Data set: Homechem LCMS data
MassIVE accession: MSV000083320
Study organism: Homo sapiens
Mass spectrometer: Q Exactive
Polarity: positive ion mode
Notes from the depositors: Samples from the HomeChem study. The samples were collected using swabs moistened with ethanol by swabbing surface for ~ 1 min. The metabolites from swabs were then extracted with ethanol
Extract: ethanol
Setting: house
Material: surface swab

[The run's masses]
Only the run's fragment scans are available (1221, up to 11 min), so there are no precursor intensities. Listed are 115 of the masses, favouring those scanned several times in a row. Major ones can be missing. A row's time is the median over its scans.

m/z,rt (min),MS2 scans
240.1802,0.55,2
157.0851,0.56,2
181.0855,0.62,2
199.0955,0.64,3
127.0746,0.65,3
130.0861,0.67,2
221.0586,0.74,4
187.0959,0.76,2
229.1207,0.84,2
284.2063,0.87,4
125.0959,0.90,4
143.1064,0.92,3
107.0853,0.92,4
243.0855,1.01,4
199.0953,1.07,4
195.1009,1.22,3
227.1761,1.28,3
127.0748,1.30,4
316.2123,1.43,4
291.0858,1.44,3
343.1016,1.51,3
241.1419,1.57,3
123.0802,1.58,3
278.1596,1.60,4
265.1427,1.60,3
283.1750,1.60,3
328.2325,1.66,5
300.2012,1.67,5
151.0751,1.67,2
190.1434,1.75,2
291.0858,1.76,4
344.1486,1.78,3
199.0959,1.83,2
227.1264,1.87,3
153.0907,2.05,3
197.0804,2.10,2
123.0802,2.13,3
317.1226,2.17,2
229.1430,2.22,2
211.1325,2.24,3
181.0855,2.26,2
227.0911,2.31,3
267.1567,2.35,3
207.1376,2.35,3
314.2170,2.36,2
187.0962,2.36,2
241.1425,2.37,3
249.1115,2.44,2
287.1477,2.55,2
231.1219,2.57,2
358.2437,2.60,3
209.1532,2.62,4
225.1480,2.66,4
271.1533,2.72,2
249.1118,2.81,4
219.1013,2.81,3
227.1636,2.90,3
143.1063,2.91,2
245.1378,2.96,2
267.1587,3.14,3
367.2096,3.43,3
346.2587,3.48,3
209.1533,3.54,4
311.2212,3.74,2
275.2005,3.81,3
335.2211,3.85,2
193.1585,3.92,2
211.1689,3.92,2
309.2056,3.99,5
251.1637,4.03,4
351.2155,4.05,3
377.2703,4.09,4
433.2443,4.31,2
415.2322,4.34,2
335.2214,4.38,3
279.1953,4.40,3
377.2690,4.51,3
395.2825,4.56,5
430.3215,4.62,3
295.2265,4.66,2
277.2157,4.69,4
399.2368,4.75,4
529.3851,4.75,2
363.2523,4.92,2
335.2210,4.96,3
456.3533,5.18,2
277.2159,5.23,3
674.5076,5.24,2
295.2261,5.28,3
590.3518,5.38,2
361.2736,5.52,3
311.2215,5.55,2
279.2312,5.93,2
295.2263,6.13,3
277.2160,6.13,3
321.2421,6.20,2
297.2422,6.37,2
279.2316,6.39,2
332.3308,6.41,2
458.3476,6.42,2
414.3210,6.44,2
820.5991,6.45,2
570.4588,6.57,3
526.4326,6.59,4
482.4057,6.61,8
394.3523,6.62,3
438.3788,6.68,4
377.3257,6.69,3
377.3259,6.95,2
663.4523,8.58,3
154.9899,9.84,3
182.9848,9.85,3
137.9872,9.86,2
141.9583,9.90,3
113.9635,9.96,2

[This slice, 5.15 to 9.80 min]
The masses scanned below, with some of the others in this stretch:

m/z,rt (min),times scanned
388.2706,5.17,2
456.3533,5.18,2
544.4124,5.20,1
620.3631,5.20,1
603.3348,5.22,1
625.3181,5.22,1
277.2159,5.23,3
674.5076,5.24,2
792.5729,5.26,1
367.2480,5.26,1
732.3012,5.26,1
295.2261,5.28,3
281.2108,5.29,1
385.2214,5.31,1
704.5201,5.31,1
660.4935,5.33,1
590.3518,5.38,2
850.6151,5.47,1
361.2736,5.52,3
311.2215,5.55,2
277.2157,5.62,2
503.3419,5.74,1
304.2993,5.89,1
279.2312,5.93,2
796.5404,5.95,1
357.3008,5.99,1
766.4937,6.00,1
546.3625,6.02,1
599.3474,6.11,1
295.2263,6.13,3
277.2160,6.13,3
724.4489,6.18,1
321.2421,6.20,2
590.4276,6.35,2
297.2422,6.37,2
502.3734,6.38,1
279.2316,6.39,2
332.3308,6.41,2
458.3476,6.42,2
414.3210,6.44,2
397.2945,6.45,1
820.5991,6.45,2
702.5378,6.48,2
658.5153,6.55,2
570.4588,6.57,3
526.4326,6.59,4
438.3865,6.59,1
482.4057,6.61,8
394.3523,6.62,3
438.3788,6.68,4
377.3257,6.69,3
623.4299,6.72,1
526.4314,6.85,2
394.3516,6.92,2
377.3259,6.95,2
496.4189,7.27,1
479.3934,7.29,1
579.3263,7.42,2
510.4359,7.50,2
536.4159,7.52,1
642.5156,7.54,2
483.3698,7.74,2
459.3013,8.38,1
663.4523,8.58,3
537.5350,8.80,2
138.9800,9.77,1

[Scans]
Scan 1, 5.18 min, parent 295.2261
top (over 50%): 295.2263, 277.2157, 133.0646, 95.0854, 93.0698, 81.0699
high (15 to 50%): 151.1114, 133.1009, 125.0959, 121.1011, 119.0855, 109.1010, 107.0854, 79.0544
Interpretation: The ion is C18H31O3+.
Peaks:
295.2263 precursor
277.2157 C18H29O2+ (loss of H2O)
151.1114 C10H15O+
133.1009 C10H13+
133.0646 C9H9O+
125.0959 C8H13O+
121.1011 C9H13+
119.0855 C9H11+
109.1010 C8H13+
107.0854 C8H11+
95.0854 C7H11+
93.0698 C7H9+
81.0699 C6H9+
79.0544 C6H7+

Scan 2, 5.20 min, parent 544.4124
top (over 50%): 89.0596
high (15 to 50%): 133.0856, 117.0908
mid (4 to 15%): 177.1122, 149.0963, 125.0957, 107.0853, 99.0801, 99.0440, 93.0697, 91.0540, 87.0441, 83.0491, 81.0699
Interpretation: Fragments with one fitting formula: 149.0963 C10H13O+, 133.0856 C6H13O3+, 125.0957 C8H13O+, 117.0908 C6H13O2+, 107.0853 C8H11+, 99.0801 C6H11O+, 99.0440 C5H7O2+, 93.0697 C7H9+, 91.0540 C7H7+, 89.0596 C4H9O2+, 87.0441 C4H7O2+, 83.0491 C5H7O+, 81.0699 C6H9+. No confident formula. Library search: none.

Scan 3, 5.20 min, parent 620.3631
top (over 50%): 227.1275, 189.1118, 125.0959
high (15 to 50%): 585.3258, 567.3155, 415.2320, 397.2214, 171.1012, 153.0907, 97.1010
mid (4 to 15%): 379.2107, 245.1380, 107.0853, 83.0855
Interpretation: Ion formula probably C30H54NO12+.
Peaks:
585.3258 C30H49O11+ (loss of H2O + NH3)
567.3155 C30H47O10+ (loss of 2 H2O + NH3)
415.2320 C21H35O8+
397.2214 C21H33O7+
245.1380 C12H21O5+
227.1275 C12H19O4+
189.1118 C9H17O4+
171.1012 C9H15O3+
153.0907 C9H13O2+
125.0959 C8H13O+
107.0853 C8H11+
97.1010 C7H13+
83.0855 C6H11+

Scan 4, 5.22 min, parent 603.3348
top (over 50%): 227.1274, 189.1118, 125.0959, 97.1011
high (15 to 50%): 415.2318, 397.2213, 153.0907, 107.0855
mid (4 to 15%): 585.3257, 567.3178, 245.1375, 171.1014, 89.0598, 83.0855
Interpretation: Ion formula probably C30H51O12+.
Peaks:
585.3257 C30H49O11+ (loss of H2O)
415.2318 C21H35O8+
397.2213 C21H33O7+
245.1375 C12H21O5+
227.1274 C12H19O4+
189.1118 C9H17O4+
171.1014 C9H15O3+
153.0907 C9H13O2+
125.0959 C8H13O+
107.0855 C8H11+
97.1011 C7H13+
89.0598 C4H9O2+
83.0855 C6H11+

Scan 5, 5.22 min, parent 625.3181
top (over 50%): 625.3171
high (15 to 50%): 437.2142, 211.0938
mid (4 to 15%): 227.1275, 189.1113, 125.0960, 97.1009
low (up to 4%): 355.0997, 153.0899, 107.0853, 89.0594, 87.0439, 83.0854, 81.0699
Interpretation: Ion formula probably C30H50NaO12+.
Peaks:
625.3171 precursor
437.2142 C21H34NaO8+
355.0997 C14H20NaO9+
227.1275 C12H19O4+
211.0938 C9H16NaO4+
189.1113 C9H17O4+
153.0899 C9H13O2+
125.0960 C8H13O+
107.0853 C8H11+
97.1009 C7H13+
89.0594 C4H9O2+
87.0439 C4H7O2+
83.0854 C6H11+
81.0699 C6H9+

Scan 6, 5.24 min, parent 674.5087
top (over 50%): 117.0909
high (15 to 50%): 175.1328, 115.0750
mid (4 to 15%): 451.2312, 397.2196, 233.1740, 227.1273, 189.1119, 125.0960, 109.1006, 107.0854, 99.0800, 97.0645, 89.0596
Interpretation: Fragments with one fitting formula: 125.0960 C8H13O+, 117.0909 C6H13O2+, 115.0750 C6H11O2+, 109.1006 C8H13+, 107.0854 C8H11+, 99.0800 C6H11O+, 97.0645 C6H9O+, 89.0596 C4H9O2+. Candidate ion formulas, none certain: C39H68N3O6+ 0.48; C37H73NO7P+ 0.22. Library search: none.

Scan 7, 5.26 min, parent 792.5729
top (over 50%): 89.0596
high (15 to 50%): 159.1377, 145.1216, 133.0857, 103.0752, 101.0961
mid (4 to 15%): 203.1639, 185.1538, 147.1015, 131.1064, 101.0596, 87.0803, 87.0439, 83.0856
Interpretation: Fragments with one fitting formula: 159.1377 C9H19O2+, 147.1015 C7H15O3+, 145.1216 C8H17O2+, 133.0857 C6H13O3+, 131.1064 C7H15O2+, 103.0752 C5H11O2+, 101.0961 C6H13O+, 101.0596 C5H9O2+, 89.0596 C4H9O2+, 87.0803 C5H11O+, 87.0439 C4H7O2+, 83.0856 C6H11+. No confident formula. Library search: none.

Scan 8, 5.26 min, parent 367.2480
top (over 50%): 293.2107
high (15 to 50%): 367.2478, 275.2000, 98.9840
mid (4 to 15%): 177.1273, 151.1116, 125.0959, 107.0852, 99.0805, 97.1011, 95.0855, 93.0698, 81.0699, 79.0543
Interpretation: Ion formula probably C21H35O5+. A better scan would help confirm this.
Peaks:
367.2478 precursor
293.2107 C18H29O3+ (loss of C3H6O2)
275.2000 C18H27O2+ (loss of C3H8O3)
177.1273 C12H17O+
151.1116 C10H15O+
125.0959 C8H13O+
107.0852 C8H11+
99.0805 C6H11O+
97.1011 C7H13+
95.0855 C7H11+
93.0698 C7H9+
81.0699 C6H9+
79.0543 C6H7+

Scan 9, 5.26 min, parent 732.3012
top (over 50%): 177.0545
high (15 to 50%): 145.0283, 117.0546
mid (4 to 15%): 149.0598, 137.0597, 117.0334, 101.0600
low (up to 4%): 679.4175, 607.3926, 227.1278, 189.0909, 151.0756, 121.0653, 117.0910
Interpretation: Tentatively COc1cc(C=CC(=O)OCC(Cc2ccc(O)c(OC)c2)C(COC(=O)C=Cc2ccc(O)c(OC)c2)Cc2ccc(O)c(OC)c2)ccc1O (C40H42O12, [M+NH4]+). Class: Dibenzylbutane lignans.
Peaks:
177.0545 C10H9O3+
149.0598 C9H9O2+
145.0283 C9H5O2+
137.0597 C8H9O2+
117.0546 C5H9O3+
117.0334 C8H5O+
101.0600 C5H9O2+
Ranked candidates for C40H42O12 [M+NH4]+:
COc1cc(C=CC(=O)OCC(Cc2ccc(O)c(OC)c2)C(COC(=O)C=Cc2ccc(O)c(OC)c2)Cc2ccc(O)c(OC)c2)ccc1O 62%
COc1ccc(C=CC(=O)OCC(Cc2ccc(O)c(OC)c2)C(COC(=O)C=Cc2ccc(O)c(OC)c2)Cc2ccc(O)c(OC)c2)cc1O 7%
other 31%

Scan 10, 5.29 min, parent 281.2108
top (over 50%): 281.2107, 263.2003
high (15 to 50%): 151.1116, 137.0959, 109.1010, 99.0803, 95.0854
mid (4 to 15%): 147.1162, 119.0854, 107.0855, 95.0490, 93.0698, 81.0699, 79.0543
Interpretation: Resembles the [M+H]+ spectrum of FA 18:2;O (m/z 297.2424); the precursor differs by -CH4. So [M+H]+ of C17H28O3. The formula is firmer than the structure.
Peaks:
281.2107 precursor
263.2003 C17H27O2+ (loss of H2O)
151.1116 C10H15O+
147.1162 C11H15+
137.0959 C9H13O+
119.0854 C9H11+
109.1010 C8H13+
107.0855 C8H11+
99.0803 C6H11O+
95.0854 C7H11+
95.0490 C6H7O+
93.0698 C7H9+
81.0699 C6H9+
79.0543 C6H7+

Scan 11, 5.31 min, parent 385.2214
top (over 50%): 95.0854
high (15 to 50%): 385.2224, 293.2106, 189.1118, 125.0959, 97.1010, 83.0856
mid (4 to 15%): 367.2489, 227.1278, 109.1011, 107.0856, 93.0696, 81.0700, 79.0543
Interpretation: Candidate ion formulas, none certain: C20H33O7+ 0.88. Under C20H33O7+: fragment formulas: 293.2106 C18H29O3+, 227.1278 C12H19O4+, 189.1118 C9H17O4+, 125.0959 C8H13O+, 109.1011 C8H13+, 107.0856 C8H11+, 97.1010 C7H13+, 95.0854 C7H11+, 93.0696 C7H9+, 83.0856 C6H11+, 81.0700 C6H9+, 79.0543 C6H7+. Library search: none.

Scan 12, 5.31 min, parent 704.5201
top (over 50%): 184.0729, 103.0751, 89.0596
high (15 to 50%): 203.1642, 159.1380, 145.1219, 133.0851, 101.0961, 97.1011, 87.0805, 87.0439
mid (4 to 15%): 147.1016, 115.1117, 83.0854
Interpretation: phosphatidylcholine; PC 30:1; C38H74NO8P; [M+H]+.
Peaks:
203.1642 C11H23O3+
184.0729 C5H15NO4P+
159.1380 C9H19O2+
147.1016 C7H15O3+
145.1219 C8H17O2+
115.1117 C7H15O+
103.0751 C5H11O2+
101.0961 C6H13O+
97.1011 C7H13+
87.0805 C5H11O+
87.0439 C4H7O2+
83.0854 C6H11+

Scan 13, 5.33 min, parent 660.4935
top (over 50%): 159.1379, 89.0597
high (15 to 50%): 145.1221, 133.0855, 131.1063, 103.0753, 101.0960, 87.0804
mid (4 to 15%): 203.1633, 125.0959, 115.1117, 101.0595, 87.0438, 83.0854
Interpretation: Fragments with one fitting formula: 159.1379 C9H19O2+, 145.1221 C8H17O2+, 133.0855 C6H13O3+, 131.1063 C7H15O2+, 125.0959 C8H13O+, 115.1117 C7H15O+, 103.0753 C5H11O2+, 101.0960 C6H13O+, 101.0595 C5H9O2+, 89.0597 C4H9O2+, 87.0804 C5H11O+, 87.0438 C4H7O2+, 83.0854 C6H11+. No confident formula. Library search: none.

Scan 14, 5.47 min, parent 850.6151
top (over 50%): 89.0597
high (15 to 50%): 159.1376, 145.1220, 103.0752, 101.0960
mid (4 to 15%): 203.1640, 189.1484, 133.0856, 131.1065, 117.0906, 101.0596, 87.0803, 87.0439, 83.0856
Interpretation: Fragments with one fitting formula: 159.1376 C9H19O2+, 145.1220 C8H17O2+, 133.0856 C6H13O3+, 131.1065 C7H15O2+, 103.0752 C5H11O2+, 101.0960 C6H13O+, 101.0596 C5H9O2+, 89.0597 C4H9O2+, 87.0803 C5H11O+, 87.0439 C4H7O2+, 83.0856 C6H11+. No confident formula. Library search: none.

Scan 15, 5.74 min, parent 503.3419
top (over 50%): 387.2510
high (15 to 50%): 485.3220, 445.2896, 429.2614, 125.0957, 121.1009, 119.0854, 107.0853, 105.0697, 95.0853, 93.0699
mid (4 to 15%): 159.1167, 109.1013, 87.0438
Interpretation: Fragments with one fitting formula: 159.1167 C12H15+, 125.0957 C8H13O+, 121.1009 C9H13+, 119.0854 C9H11+, 109.1013 C8H13+, 107.0853 C8H11+, 105.0697 C8H9+, 95.0853 C7H11+, 93.0699 C7H9+, 87.0438 C4H7O2+. No confident formula. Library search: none.

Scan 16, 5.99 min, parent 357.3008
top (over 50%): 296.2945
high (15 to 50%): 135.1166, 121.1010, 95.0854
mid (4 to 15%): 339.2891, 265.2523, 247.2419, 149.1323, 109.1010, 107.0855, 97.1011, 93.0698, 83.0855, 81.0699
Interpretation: The ion is C21H41O4+. Class: Glycerolipids.
Peaks:
339.2891 C21H39O3+ (loss of H2O)
265.2523 C18H33O+ (loss of C3H8O3)
247.2419 C18H31+
149.1323 C11H17+
135.1166 C10H15+
121.1010 C9H13+
109.1010 C8H13+
107.0855 C8H11+
97.1011 C7H13+
95.0854 C7H11+
93.0698 C7H9+
83.0855 C6H11+
81.0699 C6H9+

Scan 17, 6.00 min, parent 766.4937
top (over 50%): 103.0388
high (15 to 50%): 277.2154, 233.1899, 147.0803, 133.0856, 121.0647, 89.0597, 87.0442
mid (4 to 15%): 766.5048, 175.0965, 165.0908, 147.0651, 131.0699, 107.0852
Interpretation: Ion C38H72NO14+, likely [M+NH4]+ of C38H68O14; structure open. Class: Benzene and substituted derivatives.
Peaks:
277.2154 C18H29O2+
233.1899 C16H25O+
175.0965 C8H15O4+
165.0908 C10H13O2+
147.0803 C10H11O+
147.0651 C6H11O4+
133.0856 C6H13O3+
131.0699 C6H11O3+
121.0647 C8H9O+
107.0852 C8H11+
103.0388 C4H7O3+
89.0597 C4H9O2+
87.0442 C4H7O2+
Ranked candidates for C38H68O14 [M+NH4]+:
CCCCCCCCc1ccc(OCCOCCOCCOCCOCCOCCOCCOCCOCCOCCOCCOCC(=O)O)cc1 16%
CC(C)(C)CC(C)(C)c1ccc(OCCOCCOCCOCCOCCOCCOCCOCCOCCOCCOCCOCC(=O)O)cc1 (in silico) 16%
other 68%

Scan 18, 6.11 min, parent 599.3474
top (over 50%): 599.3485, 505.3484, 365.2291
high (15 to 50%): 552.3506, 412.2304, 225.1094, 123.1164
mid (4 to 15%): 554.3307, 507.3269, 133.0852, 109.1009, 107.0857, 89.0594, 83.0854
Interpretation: Fragments with one fitting formula: 123.1164 C9H15+, 109.1009 C8H13+, 107.0857 C8H11+, 89.0594 C4H9O2+, 83.0854 C6H11+. No confident formula. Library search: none.

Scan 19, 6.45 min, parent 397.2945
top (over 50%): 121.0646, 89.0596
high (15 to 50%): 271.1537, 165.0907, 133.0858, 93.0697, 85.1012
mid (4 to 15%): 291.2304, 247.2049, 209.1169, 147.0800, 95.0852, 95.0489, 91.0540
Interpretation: The ion is C23H41O5+.
Peaks:
291.2304 C19H31O2+
271.1537 C14H23O5+
247.2049 C17H27O+
209.1169 C12H17O3+
165.0907 C10H13O2+
147.0800 C10H11O+
121.0646 C8H9O+
95.0852 C7H11+
95.0489 C6H7O+
93.0697 C7H9+
91.0540 C7H7+
85.1012 C6H13+

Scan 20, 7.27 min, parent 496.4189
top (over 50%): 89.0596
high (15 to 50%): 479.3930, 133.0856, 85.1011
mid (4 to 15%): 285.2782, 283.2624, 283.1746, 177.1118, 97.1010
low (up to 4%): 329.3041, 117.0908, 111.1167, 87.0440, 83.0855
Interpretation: Tentatively 3,6,9,12,15,18-Hexaoxadotriacontan-1-ol, CCCCCCCCCCCCCCOCCOCCOCCOCCOCCOCCO or a related isomer (C26H54O7, [M+NH4]+). Class: Organooxygen compounds.
Peaks:
479.3930 C26H55O7+ (loss of NH3)
283.1746 C12H27O7+
97.1010 C7H13+
85.1011 C6H13+

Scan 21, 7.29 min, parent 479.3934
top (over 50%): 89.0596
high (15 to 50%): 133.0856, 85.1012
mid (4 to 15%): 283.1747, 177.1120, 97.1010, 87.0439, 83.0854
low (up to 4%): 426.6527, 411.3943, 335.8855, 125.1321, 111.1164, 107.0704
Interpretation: Elutes with scan 20, and the two masses fit one molecule, C26H54O7, as [M+NH4]+ there and [M+H]+ here. The ion is then C26H55O7+.
Peaks:
283.1747 C12H27O7+
97.1010 C7H13+
87.0439 C4H7O2+
85.1012 C6H13+
83.0854 C6H11+

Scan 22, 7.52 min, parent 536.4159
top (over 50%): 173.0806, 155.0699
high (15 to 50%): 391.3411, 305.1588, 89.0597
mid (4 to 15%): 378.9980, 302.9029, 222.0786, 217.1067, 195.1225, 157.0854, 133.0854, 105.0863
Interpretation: Ion C28H58NO8+, likely [M+NH4]+ of C28H54O8; structure open. Class: Fatty Acyls.
Peaks:
391.3411 C22H47O5+
217.1067 C10H17O5+
195.1225 C8H19O5+
173.0806 C8H13O4+
157.0854 C8H13O3+
155.0699 C8H11O3+
Ranked candidates for C28H54O8 [M+NH4]+:
CCCCCCCCCCCCCCOCCOCCOCCOCCOC(=O)CCCCC(=O)O (in silico) 18%
other 82%

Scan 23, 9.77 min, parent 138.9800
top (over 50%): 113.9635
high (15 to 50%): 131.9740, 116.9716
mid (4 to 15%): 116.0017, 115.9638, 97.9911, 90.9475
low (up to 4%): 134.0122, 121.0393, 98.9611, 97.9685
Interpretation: Likely inorganic or metal-containing ion.

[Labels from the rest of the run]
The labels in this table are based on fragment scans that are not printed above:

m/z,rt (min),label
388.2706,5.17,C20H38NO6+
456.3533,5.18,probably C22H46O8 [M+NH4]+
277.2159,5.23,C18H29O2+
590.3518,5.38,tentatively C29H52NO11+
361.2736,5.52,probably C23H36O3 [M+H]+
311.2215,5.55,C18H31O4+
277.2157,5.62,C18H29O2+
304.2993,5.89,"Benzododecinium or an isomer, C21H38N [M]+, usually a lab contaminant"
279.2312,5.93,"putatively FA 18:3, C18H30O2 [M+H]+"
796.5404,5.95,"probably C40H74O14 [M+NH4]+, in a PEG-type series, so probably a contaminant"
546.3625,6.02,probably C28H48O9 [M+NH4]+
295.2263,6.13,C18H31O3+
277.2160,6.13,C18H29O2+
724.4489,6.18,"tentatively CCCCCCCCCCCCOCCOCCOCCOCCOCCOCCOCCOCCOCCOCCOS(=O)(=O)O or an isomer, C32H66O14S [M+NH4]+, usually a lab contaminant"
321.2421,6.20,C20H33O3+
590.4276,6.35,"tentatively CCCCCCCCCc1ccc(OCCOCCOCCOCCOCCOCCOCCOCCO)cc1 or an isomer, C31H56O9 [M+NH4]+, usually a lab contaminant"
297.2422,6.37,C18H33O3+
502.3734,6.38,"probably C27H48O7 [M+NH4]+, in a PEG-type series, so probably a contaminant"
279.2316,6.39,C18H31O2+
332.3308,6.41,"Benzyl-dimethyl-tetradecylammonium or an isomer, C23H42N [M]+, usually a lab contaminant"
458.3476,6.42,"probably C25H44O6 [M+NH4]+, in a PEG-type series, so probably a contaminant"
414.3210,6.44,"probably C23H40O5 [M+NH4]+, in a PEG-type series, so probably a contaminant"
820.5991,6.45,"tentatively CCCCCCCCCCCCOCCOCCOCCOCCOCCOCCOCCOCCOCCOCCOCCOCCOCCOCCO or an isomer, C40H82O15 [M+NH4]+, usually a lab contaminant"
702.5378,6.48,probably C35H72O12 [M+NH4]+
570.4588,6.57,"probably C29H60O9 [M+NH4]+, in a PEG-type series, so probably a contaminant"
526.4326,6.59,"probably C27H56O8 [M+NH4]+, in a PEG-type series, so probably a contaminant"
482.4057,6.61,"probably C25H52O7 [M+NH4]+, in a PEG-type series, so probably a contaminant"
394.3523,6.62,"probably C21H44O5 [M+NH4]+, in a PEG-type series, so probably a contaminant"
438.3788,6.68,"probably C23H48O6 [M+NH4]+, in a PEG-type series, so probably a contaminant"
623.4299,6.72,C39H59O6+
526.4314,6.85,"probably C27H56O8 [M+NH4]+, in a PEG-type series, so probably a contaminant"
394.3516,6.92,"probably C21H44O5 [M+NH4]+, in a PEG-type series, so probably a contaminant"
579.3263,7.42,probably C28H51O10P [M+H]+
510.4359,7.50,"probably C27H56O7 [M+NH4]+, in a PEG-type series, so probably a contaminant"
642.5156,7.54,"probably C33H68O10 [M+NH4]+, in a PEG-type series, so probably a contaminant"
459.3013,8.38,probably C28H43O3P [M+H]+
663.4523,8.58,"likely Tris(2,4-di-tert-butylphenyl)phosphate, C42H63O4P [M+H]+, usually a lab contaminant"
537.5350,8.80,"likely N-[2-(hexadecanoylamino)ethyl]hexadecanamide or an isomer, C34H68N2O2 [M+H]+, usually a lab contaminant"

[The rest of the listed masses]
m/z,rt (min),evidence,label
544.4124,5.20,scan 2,no label
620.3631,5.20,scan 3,tentatively C30H54NO12+
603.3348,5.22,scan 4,tentatively C30H51O12+
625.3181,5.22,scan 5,tentatively C30H50NaO12+
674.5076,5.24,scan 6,no label
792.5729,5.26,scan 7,no label
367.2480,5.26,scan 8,tentatively C21H35O5+
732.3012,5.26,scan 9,"tentatively COc1cc(C=CC(=O)OCC(Cc2ccc(O)c(OC)c2)C(COC(=O)C=Cc2ccc(O)c(OC)c2)Cc2ccc(O)c(OC)c2)ccc1O, C40H42O12 [M+NH4]+"
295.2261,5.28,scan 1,C18H31O3+
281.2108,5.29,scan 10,probably C17H28O3 [M+H]+
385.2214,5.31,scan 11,no label
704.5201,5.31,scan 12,"PC 30:1, C38H74NO8P [M+H]+"
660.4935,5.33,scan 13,no label
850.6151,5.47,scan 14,no label
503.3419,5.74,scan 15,no label
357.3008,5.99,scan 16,C21H41O4+
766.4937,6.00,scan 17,probably C38H68O14 [M+NH4]+
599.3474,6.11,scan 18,no label
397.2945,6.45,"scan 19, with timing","probably [M+H]+ of the molecule that gives 414.3210 (C23H40O5), in a PEG-type series, so probably a contaminant"
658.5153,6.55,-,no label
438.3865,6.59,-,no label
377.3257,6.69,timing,"probably [M+H]+ of the molecule that gives 394.3523 (C21H44O5), in a PEG-type series, so probably a contaminant"
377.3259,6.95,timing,"probably [M+H]+ of the molecule that gives 394.3516 (C21H44O5), in a PEG-type series, so probably a contaminant"
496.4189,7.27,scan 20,"tentatively 3,6,9,12,15,18-Hexaoxadotriacontan-1-ol or an isomer, C26H54O7 [M+NH4]+, usually a lab contaminant"
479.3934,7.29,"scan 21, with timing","probably [M+H]+ of the molecule that gives 496.4189 (tentatively 3,6,9,12,15,18-Hexaoxadotriacontan-1-ol or an isomer), usually a lab contaminant"
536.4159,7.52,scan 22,probably C28H54O8 [M+NH4]+
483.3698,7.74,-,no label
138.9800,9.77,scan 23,probably an inorganic or metal-containing ion

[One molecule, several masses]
- At 6.44 min, 2 masses probably come from one molecule, C23H40O5, in a PEG-type series, so probably a contaminant: 414.3210 [M+NH4]+ and 397.2945 [M+H]+.
- At 6.62 min, 2 masses probably come from one molecule, C21H44O5, in a PEG-type series, so probably a contaminant: 394.3523 [M+NH4]+ and 377.3257 [M+H]+.
- At 6.92 min, 2 masses probably come from one molecule, C21H44O5, in a PEG-type series, so probably a contaminant: 394.3516 [M+NH4]+ and 377.3259 [M+H]+.
- At 7.27 min, 2 masses probably come from one molecule, tentatively 3,6,9,12,15,18-Hexaoxadotriacontan-1-ol or an isomer (C26H54O7), usually a lab contaminant: 496.4189 [M+NH4]+ and 479.3934 [M+H]+.